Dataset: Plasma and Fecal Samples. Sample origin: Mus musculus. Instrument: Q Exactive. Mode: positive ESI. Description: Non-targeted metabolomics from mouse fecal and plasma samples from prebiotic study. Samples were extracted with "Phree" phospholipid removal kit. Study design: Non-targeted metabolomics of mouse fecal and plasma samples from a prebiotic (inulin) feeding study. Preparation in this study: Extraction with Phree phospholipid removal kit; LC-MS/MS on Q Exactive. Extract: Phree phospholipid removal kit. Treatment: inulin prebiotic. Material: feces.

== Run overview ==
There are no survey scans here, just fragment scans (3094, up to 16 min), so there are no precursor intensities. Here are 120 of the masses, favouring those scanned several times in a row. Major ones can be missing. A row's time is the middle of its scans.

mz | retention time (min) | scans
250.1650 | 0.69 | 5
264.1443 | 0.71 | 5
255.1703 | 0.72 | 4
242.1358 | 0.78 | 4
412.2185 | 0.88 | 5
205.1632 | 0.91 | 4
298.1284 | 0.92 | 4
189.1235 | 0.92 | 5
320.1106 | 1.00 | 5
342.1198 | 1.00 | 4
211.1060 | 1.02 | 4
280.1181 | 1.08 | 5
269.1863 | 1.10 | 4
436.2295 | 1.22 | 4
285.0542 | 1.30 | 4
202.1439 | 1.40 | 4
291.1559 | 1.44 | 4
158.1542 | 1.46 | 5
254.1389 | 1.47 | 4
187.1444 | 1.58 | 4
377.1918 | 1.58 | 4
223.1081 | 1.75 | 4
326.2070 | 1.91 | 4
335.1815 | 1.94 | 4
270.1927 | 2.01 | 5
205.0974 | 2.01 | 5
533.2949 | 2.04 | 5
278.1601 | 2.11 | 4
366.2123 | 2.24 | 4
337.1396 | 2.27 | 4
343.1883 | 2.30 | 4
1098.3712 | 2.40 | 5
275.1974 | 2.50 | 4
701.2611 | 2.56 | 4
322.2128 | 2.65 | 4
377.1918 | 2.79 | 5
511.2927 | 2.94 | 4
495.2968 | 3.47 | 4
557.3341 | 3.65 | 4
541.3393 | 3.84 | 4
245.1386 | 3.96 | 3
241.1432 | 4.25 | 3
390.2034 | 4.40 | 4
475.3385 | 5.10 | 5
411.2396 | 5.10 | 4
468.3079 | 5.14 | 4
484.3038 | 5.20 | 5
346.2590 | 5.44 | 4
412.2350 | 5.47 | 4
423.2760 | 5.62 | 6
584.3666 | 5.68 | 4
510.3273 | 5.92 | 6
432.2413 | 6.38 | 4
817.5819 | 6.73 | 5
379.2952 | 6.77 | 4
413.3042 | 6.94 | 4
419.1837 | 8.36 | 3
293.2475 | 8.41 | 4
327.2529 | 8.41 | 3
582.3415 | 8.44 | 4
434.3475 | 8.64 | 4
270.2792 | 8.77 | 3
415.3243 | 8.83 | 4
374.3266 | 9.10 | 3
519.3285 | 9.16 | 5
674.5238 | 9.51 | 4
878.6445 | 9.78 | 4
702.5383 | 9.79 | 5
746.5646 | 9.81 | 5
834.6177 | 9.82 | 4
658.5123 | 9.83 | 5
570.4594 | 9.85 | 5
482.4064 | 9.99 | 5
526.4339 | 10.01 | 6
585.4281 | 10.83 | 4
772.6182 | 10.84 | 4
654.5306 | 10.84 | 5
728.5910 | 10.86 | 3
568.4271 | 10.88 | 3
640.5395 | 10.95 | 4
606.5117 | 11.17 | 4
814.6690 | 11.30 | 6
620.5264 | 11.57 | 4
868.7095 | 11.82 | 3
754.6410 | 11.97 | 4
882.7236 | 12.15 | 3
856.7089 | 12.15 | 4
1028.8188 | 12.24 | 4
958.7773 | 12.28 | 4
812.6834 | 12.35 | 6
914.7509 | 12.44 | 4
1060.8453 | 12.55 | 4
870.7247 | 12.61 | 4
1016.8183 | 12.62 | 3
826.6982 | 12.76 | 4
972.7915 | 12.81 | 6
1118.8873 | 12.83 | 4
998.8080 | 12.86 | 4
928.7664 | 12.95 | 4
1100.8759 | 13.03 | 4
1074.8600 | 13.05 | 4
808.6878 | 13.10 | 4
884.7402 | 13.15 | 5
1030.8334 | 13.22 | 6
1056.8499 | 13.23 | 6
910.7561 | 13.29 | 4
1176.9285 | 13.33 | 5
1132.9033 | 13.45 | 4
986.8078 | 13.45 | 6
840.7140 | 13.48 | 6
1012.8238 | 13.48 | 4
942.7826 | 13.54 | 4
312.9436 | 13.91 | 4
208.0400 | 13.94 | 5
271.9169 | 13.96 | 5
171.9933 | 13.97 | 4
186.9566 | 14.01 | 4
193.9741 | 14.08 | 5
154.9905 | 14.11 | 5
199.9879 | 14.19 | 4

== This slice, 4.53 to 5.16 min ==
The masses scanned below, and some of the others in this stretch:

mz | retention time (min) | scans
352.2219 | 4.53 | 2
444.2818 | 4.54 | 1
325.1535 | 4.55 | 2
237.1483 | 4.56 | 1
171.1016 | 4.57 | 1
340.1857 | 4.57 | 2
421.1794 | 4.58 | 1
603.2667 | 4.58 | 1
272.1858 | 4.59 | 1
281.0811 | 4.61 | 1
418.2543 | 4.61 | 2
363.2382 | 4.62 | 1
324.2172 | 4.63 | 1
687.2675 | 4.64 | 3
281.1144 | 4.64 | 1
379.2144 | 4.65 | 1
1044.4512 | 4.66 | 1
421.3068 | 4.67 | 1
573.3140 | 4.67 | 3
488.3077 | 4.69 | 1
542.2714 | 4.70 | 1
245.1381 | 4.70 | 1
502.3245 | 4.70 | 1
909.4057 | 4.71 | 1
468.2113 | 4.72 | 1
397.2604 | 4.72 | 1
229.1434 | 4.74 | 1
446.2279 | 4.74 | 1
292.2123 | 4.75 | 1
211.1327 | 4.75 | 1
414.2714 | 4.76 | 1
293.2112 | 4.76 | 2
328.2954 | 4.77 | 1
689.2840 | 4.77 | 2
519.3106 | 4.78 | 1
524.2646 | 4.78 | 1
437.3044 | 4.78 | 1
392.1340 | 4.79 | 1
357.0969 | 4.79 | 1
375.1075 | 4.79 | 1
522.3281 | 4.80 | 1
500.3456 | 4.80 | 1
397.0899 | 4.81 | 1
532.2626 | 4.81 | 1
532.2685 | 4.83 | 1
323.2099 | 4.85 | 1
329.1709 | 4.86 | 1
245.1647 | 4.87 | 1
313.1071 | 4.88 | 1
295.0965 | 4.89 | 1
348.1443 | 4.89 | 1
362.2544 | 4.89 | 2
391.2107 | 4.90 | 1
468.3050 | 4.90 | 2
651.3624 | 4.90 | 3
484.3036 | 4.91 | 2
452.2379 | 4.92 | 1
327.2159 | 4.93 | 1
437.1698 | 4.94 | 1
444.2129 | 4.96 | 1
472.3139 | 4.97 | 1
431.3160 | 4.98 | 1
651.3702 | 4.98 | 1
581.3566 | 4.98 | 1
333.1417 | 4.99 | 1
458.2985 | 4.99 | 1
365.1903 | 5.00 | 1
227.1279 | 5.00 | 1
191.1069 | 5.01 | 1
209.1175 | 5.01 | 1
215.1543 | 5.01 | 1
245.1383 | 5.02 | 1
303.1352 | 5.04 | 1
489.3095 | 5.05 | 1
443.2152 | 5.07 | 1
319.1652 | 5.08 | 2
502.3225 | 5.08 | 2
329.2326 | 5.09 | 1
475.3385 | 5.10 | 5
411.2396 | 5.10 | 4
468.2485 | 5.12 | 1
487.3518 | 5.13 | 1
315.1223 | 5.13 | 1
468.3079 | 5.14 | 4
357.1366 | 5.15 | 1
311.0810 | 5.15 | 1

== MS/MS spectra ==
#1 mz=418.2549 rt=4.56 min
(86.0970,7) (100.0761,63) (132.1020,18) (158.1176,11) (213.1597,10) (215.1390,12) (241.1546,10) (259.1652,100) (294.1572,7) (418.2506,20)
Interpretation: Best ion formula, uncertain: C19H36N3O7+. (p = 0.58).
Fragment ions: 86.0970 C5H12N+; 100.0761 C5H10NO+; 132.1020 C6H14NO2+; 158.1176 C8H16NO2+; 213.1597 C11H21N2O2+; 215.1390 C10H19N2O3+; 241.1546 C12H21N2O3+ (C7H15NO4 lost); 259.1652 C12H23N2O4+ (C7H13NO3 lost); 418.2506 C19H36N3O7+ (precursor)

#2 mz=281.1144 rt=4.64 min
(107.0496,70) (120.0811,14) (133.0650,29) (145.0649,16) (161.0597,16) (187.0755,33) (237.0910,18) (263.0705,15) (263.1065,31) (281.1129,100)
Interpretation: Fragments with one fitting formula: 120.0811 C8H10N+, 107.0496 C7H7O+. Commonly read as 120.0811 (phenylalanine immonium), though other structures fit.

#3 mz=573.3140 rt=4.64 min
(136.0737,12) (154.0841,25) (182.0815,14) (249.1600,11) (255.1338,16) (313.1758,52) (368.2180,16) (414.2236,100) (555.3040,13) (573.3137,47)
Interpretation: Candidate ion formulas, none certain: C26H45N4O10+ 0.19. Neutral losses: H2O to 555.3040.

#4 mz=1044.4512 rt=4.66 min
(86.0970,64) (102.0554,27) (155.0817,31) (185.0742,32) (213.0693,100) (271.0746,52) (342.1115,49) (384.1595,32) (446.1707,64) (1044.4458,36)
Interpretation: Fragments with one fitting formula: 155.0817 C7H11N2O2+, 102.0554 C4H8NO2+, 86.0970 C5H12N+. Commonly read as 86.0970 (leucine or isoleucine immonium), though other structures fit.

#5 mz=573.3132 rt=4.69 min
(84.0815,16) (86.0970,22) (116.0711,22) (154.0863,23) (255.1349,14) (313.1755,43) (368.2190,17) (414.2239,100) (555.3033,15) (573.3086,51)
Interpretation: Neutral losses: H2O to 555.3033. Fragments with one fitting formula: 116.0711 C5H10NO2+, 86.0970 C5H12N+, 84.0815 C5H10N+. Commonly read as 86.0970 (leucine or isoleucine immonium), 84.0815 (lysine or pipecolate immonium), though other structures fit.

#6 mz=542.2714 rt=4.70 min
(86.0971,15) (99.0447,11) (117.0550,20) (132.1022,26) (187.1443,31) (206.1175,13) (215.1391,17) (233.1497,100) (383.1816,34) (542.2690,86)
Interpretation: C25H40N3O10+; most likely C25H39N3O10 as [M+H]+. No structure assigned. (p = 0.89).
Fragment ions: 86.0971 C5H12N+; 99.0447 C5H7O2+; 117.0550 C5H9O3+; 132.1022 C6H14NO2+; 187.1443 C9H19N2O2+; 206.1175 C12H16NO2+; 215.1391 C10H19N2O3+; 233.1497 C10H21N2O4+; 383.1816 C18H27N2O7+ (C7H13NO3 lost); 542.2690 C25H40N3O10+ (precursor)

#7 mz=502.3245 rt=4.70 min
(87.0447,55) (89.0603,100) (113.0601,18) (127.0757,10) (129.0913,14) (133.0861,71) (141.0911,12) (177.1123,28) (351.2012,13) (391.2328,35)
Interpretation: Best ion formula, uncertain: C22H48NO11+. This spectrum alone may not be enough to confirm it. (p = 0.56).
Fragment ions: 87.0447 C4H7O2+; 89.0603 C4H9O2+; 113.0601 C6H9O2+; 127.0757 C7H11O2+; 129.0913 C7H13O2+; 133.0861 C6H13O3+; 141.0911 C8H13O2+; 177.1123 C8H17O4+; 391.2328 C19H35O8+

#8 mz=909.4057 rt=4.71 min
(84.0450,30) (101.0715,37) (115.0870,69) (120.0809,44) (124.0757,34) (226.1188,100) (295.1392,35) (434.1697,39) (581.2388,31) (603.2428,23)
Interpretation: Fragments with one fitting formula: 124.0757 C7H10NO+, 120.0809 C8H10N+, 115.0870 C5H11N2O+, 101.0715 C4H9N2O+, 84.0450 C4H6NO+. Commonly read as 120.0809 (phenylalanine immonium), 84.0450 (glutamate or glutamine fragment), though other structures fit.

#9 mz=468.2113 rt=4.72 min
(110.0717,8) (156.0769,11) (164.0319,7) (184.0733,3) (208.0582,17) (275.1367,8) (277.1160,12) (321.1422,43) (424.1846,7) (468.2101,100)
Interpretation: Candidate ion formulas, none certain: C23H31N3NaO6+ 0.09. Fragments with one fitting formula: 156.0769 C6H10N3O2+.

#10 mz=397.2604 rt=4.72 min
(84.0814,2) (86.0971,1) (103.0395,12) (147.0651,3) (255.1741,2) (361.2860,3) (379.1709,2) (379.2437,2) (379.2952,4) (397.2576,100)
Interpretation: Fragments with one fitting formula: 103.0395 C4H7O3+, 86.0971 C5H12N+, 84.0814 C5H10N+. Commonly read as 84.0814 (lysine or pipecolate immonium), though other structures fit.

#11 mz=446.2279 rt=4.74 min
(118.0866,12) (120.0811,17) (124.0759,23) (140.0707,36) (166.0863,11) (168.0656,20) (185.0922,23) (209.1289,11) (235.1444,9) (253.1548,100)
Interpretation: Candidate ion formulas, none certain: C23H32N3O6+ 0.28. Fragments with one fitting formula: 140.0707 C7H10NO2+, 124.0759 C7H10NO+, 120.0811 C8H10N+, 118.0866 C5H12NO2+. Commonly read as 120.0811 (phenylalanine immonium), though other structures fit.

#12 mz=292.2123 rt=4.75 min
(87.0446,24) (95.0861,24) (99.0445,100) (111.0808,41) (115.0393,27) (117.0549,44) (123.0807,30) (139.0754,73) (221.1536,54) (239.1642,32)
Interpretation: A weak lead: FA 14:1;O3, C14H26O5, [M+NH4]+. (p = 0.69).
Fragment ions: 87.0446 C4H7O2+; 95.0861 C7H11+; 99.0445 C5H7O2+; 111.0808 C7H11O+; 115.0393 C5H7O3+; 117.0549 C5H9O3+ (C9H21NO2 lost); 123.0807 C8H11O+; 139.0754 C8H11O2+; 221.1536 C14H21O2+; 239.1642 C14H23O3+ (2 H2O + NH3 lost)

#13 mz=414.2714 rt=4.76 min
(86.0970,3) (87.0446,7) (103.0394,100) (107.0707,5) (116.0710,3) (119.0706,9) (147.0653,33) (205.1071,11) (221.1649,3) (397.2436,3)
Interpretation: Best ion formula, uncertain: C18H40NO9+. (p = 0.61).
Fragment ions: 87.0446 C4H7O2+; 103.0394 C4H7O3+; 107.0707 C4H11O3+; 119.0706 C5H11O3+; 147.0653 C6H11O4+; 205.1071 C9H17O5+

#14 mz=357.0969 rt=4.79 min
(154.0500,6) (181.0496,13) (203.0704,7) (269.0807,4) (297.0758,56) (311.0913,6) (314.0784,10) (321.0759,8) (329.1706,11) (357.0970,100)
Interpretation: C19H17O7+; most likely C19H16O7 as [M+H]+. No structure assigned. (p = 0.75).
Fragment ions: 181.0496 C9H9O4+ (C10H8O3 lost); 203.0704 C12H11O3+ (C7H6O4 lost); 269.0807 C16H13O4+ (C3H4O3 lost); 297.0758 C17H13O5+ (C2H4O2 lost); 311.0913 C18H15O5+ (CH2O2 lost); 314.0784 C17H14O6+•; 321.0759 C19H13O5+ (2 H2O lost); 357.0970 C19H17O7+ (precursor)

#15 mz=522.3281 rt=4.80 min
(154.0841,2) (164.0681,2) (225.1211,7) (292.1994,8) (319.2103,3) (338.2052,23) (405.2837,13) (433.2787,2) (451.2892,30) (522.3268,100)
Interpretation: C24H45N5NaO6+; most likely C24H45N5O6 as [M+Na]+. No structure assigned. This ion alone may not settle the call. (p = 0.90).
Fragment ions: 154.0841 C6H13NNaO2+; 164.0681 C7H11NNaO2+; 225.1211 C9H18N2NaO3+; 319.2103 C15H28N4NaO2+; 405.2837 C20H38N4NaO3+ (C4H7NO3 lost); 433.2787 C21H38N4NaO4+ (C3H7NO2 lost); 451.2892 C21H40N4NaO5+ (C3H5NO lost); 522.3268 C24H45N5NaO6+ (precursor)

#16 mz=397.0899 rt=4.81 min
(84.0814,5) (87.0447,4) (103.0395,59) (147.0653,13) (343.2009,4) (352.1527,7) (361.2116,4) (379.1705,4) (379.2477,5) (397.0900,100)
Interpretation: C19H18NaO8+; most likely C19H18O8 as [M+Na]+. No structure assigned. This ion alone may not settle the call. (p = 0.83).
Fragment ions: 87.0447 C4H7O2+; 103.0395 C4H7O3+; 147.0653 C6H11O4+; 397.0900 C19H18NaO8+ (precursor)

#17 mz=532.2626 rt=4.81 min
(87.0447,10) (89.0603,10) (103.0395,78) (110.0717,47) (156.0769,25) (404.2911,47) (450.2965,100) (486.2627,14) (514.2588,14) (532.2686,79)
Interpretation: Fragments with one fitting formula: 156.0769 C6H10N3O2+, 103.0395 C4H7O3+, 89.0603 C4H9O2+, 87.0447 C4H7O2+.

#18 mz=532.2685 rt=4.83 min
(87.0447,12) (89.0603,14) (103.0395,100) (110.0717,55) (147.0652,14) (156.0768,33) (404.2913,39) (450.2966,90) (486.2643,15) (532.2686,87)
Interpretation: Candidate ion formulas, none certain: C24H42N3O8S+ 0.51. Top candidate: [M+H]+ of C24H41N3O8S. Under C24H42N3O8S+: assigned product ions: 486.2643 C23H40N3O6S+, 450.2966 C24H40N3O5+, 404.2913 C23H38N3O3+, 156.0768 C6H10N3O2+, 147.0652 C6H11O4+, 110.0717 C5H8N3+, 103.0395 C4H7O3+, 89.0603 C4H9O2+, 87.0447 C4H7O2+. Neutral losses: CH2O2 to 486.2643.

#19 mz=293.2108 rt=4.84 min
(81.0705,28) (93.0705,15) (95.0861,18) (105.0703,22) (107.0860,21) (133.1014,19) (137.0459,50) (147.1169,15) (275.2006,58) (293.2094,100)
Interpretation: Neutral losses: H2O to 275.2006. Fragments with one fitting formula: 147.1169 C11H15+, 133.1014 C10H13+, 107.0860 C8H11+, 105.0703 C8H9+, 95.0861 C7H11+, 93.0705 C7H9+, 81.0705 C6H9+.

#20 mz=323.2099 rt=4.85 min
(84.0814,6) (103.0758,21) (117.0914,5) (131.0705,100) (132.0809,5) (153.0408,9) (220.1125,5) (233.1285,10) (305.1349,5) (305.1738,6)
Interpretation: Fragments with one fitting formula: 131.0705 C6H11O3+, 103.0758 C5H11O2+, 84.0814 C5H10N+.

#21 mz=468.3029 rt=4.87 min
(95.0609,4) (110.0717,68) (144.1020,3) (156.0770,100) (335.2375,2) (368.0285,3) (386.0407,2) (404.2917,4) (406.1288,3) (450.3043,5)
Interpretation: Candidate ion formulas, none certain: C19H42N5O8+ 0.09. Fragments with one fitting formula: 156.0770 C6H10N3O2+.

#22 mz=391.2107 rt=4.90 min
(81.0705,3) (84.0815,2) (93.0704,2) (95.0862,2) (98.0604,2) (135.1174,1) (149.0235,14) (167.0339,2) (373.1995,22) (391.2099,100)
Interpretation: The ion is C22H31O6+. This scan alone may not settle the call.

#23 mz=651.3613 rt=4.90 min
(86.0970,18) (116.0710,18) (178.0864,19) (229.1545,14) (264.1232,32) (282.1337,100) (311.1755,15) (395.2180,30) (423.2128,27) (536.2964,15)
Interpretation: C32H51N4O10+; most likely C32H50N4O10 as [M+H]+. No structure assigned. This scan alone may not settle the call. (p = 0.80).
Fragment ions: 86.0970 C5H12N+; 116.0710 C5H10NO2+; 178.0864 C10H12NO2+; 229.1545 C11H21N2O3+; 264.1232 C14H18NO4+; 282.1337 C14H20NO5+; 311.1755 C19H23N2O2+; 395.2180 C20H31N2O6+; 423.2128 C21H31N2O7+; 536.2964 C27H42N3O8+ (C5H9NO2 lost)

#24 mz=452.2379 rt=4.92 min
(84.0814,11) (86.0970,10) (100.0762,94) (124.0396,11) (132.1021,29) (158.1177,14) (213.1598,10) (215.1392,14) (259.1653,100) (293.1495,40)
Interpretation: Best ion formula, uncertain: C22H34N3O7+. (p = 0.56).
Fragment ions: 84.0814 C5H10N+; 86.0970 C5H12N+; 100.0762 C5H10NO+; 124.0396 C6H6NO2+; 132.1021 C6H14NO2+; 158.1177 C8H16NO2+; 213.1598 C11H21N2O2+; 215.1392 C10H19N2O3+; 259.1653 C12H23N2O4+ (C10H11NO3 lost); 293.1495 C15H21N2O4+ (C7H13NO3 lost)

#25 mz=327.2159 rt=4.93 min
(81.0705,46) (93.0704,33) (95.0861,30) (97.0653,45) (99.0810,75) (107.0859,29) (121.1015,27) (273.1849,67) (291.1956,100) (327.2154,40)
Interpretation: Neutral losses: 2 H2O to 291.1956, 3 H2O to 273.1849. Fragments with one fitting formula: 121.1015 C9H13+, 107.0859 C8H11+, 99.0810 C6H11O+, 97.0653 C6H9O+, 95.0861 C7H11+, 93.0704 C7H9+, 81.0705 C6H9+.

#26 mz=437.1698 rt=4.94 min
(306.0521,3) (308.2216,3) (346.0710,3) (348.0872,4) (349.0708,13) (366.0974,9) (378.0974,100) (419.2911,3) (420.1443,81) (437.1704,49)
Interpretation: Candidate ion formulas, none certain: C24H25N2O6+ 0.56; C16H29N4O8S+ 0.34. Under C24H25N2O6+: assigned ions: 420.1443 C24H22NO6+, 378.0974 C21H16NO6+, 366.0974 C20H16NO6+, 349.0708 C20H13O6+. Neutral losses: NH3 to 420.1443, C3H9N to 378.0974.

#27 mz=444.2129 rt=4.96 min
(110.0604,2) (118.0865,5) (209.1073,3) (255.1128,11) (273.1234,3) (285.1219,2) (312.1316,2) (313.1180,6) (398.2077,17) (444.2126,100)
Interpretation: [M+H]+ of C23H29N3O6; a weak lead is CC(C)CC(NC(Cc1cncn1C(Cc1ccccc1)C1=COCO1)C(=O)O)C(=O)O or something close to it. (p = 0.51).
Fragment ions: 110.0604 C6H8NO+; 118.0865 C5H12NO2+; 209.1073 C14H13N2+; 255.1128 C15H15N2O2+ (C8H15NO4 lost); 273.1234 C15H17N2O3+ (C8H13NO3 lost); 285.1219 C13H19NO6+•; 312.1316 C14H20N2O6+•; 313.1180 C17H17N2O4+ (C6H13NO2 lost); 398.2077 C22H28N3O4+ (CH2O2 lost); 444.2126 C23H30N3O6+ (precursor)

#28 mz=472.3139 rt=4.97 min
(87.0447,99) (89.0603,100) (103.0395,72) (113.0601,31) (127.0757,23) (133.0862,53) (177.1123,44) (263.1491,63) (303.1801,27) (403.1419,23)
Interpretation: Fragments with one fitting formula: 133.0862 C6H13O3+, 127.0757 C7H11O2+, 113.0601 C6H9O2+, 103.0395 C4H7O3+, 89.0603 C4H9O2+, 87.0447 C4H7O2+. Commonly read as 133.0862 (polyethylene glycol unit), 89.0603 (polyethylene glycol unit), though other structures fit.

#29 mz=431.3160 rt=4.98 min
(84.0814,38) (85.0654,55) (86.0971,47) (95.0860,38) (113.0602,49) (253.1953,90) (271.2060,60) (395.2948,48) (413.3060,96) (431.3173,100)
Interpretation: Neutral losses: H2O to 413.3060, 2 H2O to 395.2948. Fragments with one fitting formula: 113.0602 C6H9O2+, 95.0860 C7H11+, 86.0971 C5H12N+, 85.0654 C5H9O+, 84.0814 C5H10N+. Commonly read as 86.0971 (leucine or isoleucine immonium), 84.0814 (lysine or pipecolate immonium), though other structures fit.

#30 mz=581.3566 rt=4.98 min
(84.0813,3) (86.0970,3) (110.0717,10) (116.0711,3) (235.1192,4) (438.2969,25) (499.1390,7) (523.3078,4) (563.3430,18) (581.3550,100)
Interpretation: Fragments with one fitting formula: 116.0711 C5H10NO2+, 86.0970 C5H12N+, 84.0813 C5H10N+.

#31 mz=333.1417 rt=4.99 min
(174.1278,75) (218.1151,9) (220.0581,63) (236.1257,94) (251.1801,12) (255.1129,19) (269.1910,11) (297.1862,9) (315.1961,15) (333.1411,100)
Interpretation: Candidate ion formulas, none certain: C18H19F2N2O2+ 0.68; C15H22N2NaO5+ 0.29. Top candidate: [M+H]+ of C18H18F2N2O2. Under C18H19F2N2O2+: assigned ions: 255.1129 C15H15N2O2+, 236.1257 C14H16F2N+, 220.0581 C12H8F2NO+, 174.1278 C12H16N+.

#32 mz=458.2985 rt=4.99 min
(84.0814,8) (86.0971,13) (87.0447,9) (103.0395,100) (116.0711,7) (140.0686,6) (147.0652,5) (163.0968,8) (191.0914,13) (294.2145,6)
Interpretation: Fragments with one fitting formula: 116.0711 C5H10NO2+, 103.0395 C4H7O3+, 87.0447 C4H7O2+, 86.0971 C5H12N+, 84.0814 C5H10N+.

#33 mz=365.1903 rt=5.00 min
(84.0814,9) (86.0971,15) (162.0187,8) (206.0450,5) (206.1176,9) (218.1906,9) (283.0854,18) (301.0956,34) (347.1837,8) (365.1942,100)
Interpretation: Fragments with one fitting formula: 86.0971 C5H12N+, 84.0814 C5H10N+. Commonly read as 86.0971 (leucine or isoleucine immonium), 84.0814 (lysine or pipecolate immonium), though other structures fit.

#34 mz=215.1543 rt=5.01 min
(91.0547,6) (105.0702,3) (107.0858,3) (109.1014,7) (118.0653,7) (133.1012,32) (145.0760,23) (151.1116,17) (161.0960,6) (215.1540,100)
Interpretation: Best ion formula, uncertain: C14H19N2+. (p = 0.82).
Fragment ions: 91.0547 C7H7+ (C7H12N2 lost); 105.0702 C8H9+ (C6H10N2 lost); 107.0858 C8H11+ (C6H8N2 lost); 109.1014 C8H13+ (C6H6N2 lost); 118.0653 C8H8N+ (C6H11N lost); 133.1012 C10H13+ (C4H6N2 lost); 145.0760 C9H9N2+ (C5H10 lost); 215.1540 C14H19N2+ (precursor)

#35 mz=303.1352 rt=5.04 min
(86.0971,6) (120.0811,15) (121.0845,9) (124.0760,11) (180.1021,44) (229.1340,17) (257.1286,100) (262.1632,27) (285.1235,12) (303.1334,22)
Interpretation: C16H19N2O4+; most likely C16H18N2O4 as [M+H]+. No structure assigned. (p = 0.88).
Ranked candidates for C16H18N2O4 [M+H]+: C=CC1=C(C)C(=CC2=C(C)C(CCC(=O)O)C(=O)N2)NC1=O 0.16; something else 0.84
Fragment ions: 86.0971 C5H12N+; 120.0811 C8H10N+ (C8H9NO4 lost); 124.0760 C7H10NO+ (C9H9NO3 lost); 180.1021 C10H14NO2+ (C6H5NO2 lost); 229.1340 C14H17N2O+ (C2H2O3 lost); 257.1286 C15H17N2O2+ (CH2O2 lost); 285.1235 C16H17N2O3+ (H2O lost); 303.1334 C16H19N2O4+ (precursor)

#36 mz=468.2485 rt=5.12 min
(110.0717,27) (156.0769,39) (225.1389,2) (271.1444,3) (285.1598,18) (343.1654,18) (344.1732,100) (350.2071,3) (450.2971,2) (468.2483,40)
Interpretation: Candidate ion formulas, none certain: C26H34N3O5+ 0.13. Fragments with one fitting formula: 156.0769 C6H10N3O2+.

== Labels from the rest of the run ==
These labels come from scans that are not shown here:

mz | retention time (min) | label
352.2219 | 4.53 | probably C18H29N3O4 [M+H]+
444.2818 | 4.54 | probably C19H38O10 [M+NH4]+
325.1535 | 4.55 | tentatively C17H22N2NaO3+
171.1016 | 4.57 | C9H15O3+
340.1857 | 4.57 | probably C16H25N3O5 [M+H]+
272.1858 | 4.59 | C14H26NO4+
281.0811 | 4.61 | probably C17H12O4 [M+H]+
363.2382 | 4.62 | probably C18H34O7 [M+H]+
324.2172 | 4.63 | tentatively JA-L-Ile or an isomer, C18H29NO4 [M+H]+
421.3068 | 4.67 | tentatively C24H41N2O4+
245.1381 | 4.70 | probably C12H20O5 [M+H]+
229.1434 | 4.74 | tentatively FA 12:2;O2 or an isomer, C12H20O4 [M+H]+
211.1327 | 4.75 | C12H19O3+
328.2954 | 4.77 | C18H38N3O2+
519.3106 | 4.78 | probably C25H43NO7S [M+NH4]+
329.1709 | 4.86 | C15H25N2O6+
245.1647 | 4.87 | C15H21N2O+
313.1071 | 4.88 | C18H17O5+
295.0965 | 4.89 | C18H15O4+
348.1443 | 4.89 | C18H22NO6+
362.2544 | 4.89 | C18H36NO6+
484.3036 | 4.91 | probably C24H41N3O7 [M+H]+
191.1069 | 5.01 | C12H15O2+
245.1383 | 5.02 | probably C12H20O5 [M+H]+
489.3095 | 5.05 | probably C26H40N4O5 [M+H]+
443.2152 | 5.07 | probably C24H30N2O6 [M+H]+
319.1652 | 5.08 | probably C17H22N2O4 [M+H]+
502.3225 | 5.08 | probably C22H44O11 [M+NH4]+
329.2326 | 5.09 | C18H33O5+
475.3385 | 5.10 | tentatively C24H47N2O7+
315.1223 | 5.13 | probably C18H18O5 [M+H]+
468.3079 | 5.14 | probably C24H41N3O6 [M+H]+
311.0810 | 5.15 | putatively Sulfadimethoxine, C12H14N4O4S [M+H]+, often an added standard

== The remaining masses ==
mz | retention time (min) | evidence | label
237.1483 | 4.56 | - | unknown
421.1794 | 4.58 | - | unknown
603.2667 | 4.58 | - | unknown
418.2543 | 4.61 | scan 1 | tentatively C19H36N3O7+
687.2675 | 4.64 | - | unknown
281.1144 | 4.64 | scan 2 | unknown
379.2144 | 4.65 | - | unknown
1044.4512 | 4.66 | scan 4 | unknown
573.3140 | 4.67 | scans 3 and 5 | unknown
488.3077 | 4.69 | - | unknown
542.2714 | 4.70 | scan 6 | probably C25H39N3O10 [M+H]+
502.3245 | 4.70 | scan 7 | tentatively C22H48NO11+
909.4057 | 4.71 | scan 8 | unknown
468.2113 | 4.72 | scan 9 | unknown
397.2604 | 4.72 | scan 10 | unknown
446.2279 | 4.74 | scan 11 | unknown
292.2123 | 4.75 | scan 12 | tentatively FA 14:1;O3, C14H26O5 [M+NH4]+
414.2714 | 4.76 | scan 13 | tentatively C18H40NO9+
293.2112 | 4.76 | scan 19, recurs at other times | unknown (perhaps background, or a peak's tail)
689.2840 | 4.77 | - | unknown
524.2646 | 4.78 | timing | probably [M+Na]+ of the molecule that gives 519.3106 (C25H43NO7S)
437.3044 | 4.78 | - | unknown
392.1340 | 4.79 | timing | probably [M+NH4]+ of the molecule that gives 397.0899 (C19H18O8)
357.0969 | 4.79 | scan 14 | probably C19H16O7 [M+H]+
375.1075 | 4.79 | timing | probably [M+H]+ of the molecule that gives 397.0899 (C19H18O8)
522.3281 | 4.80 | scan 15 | probably C24H45N5O6 [M+Na]+
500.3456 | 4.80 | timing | probably [M+H]+ of the molecule that gives 522.3281 (C24H45N5O6)
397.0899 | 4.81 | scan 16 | probably C19H18O8 [M+Na]+
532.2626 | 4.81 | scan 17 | unknown
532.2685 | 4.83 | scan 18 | unknown
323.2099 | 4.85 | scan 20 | unknown
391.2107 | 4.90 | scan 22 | probably C22H31O6+
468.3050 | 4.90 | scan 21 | unknown
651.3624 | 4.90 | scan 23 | probably C32H50N4O10 [M+H]+
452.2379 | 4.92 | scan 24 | tentatively C22H34N3O7+
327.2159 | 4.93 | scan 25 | unknown
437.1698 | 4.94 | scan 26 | unknown
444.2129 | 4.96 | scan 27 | tentatively CC(C)CC(NC(Cc1cncn1C(Cc1ccccc1)C1=COCO1)C(=O)O)C(=O)O or an isomer, C23H29N3O6 [M+H]+
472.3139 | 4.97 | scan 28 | unknown
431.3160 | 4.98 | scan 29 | unknown
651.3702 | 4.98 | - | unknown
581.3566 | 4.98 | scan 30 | unknown
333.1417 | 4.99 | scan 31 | unknown
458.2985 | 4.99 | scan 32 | unknown
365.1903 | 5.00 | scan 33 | unknown
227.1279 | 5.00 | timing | probably [M+H-H2O]+ of the molecule that gives 245.1383 (C12H20O5)
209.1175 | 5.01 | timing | probably [M+H-2H2O]+ of the molecule that gives 245.1383 (C12H20O5)
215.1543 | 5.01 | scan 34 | tentatively C14H19N2+
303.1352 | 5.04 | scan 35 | probably C16H18N2O4 [M+H]+
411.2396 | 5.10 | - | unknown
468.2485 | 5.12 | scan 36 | unknown
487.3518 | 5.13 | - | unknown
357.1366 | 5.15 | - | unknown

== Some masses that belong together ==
- At 4.78 min, 2 masses probably come from one molecule, C25H43NO7S: 519.3106 [M+NH4]+ and 524.2646 [M+Na]+.
- At 4.80 min, 2 masses probably come from one molecule, C24H45N5O6: 522.3281 [M+Na]+ and 500.3456 [M+H]+.
- At 4.81 min, 3 masses probably come from one molecule, C19H18O8: 397.0899 [M+Na]+, 375.1075 [M+H]+ and 392.1340 [M+NH4]+.
- At 5.02 min, 3 masses probably come from one molecule, C12H20O5: 245.1383 [M+H]+, 227.1279 [M+H-H2O]+ and 209.1175 [M+H-2H2O]+.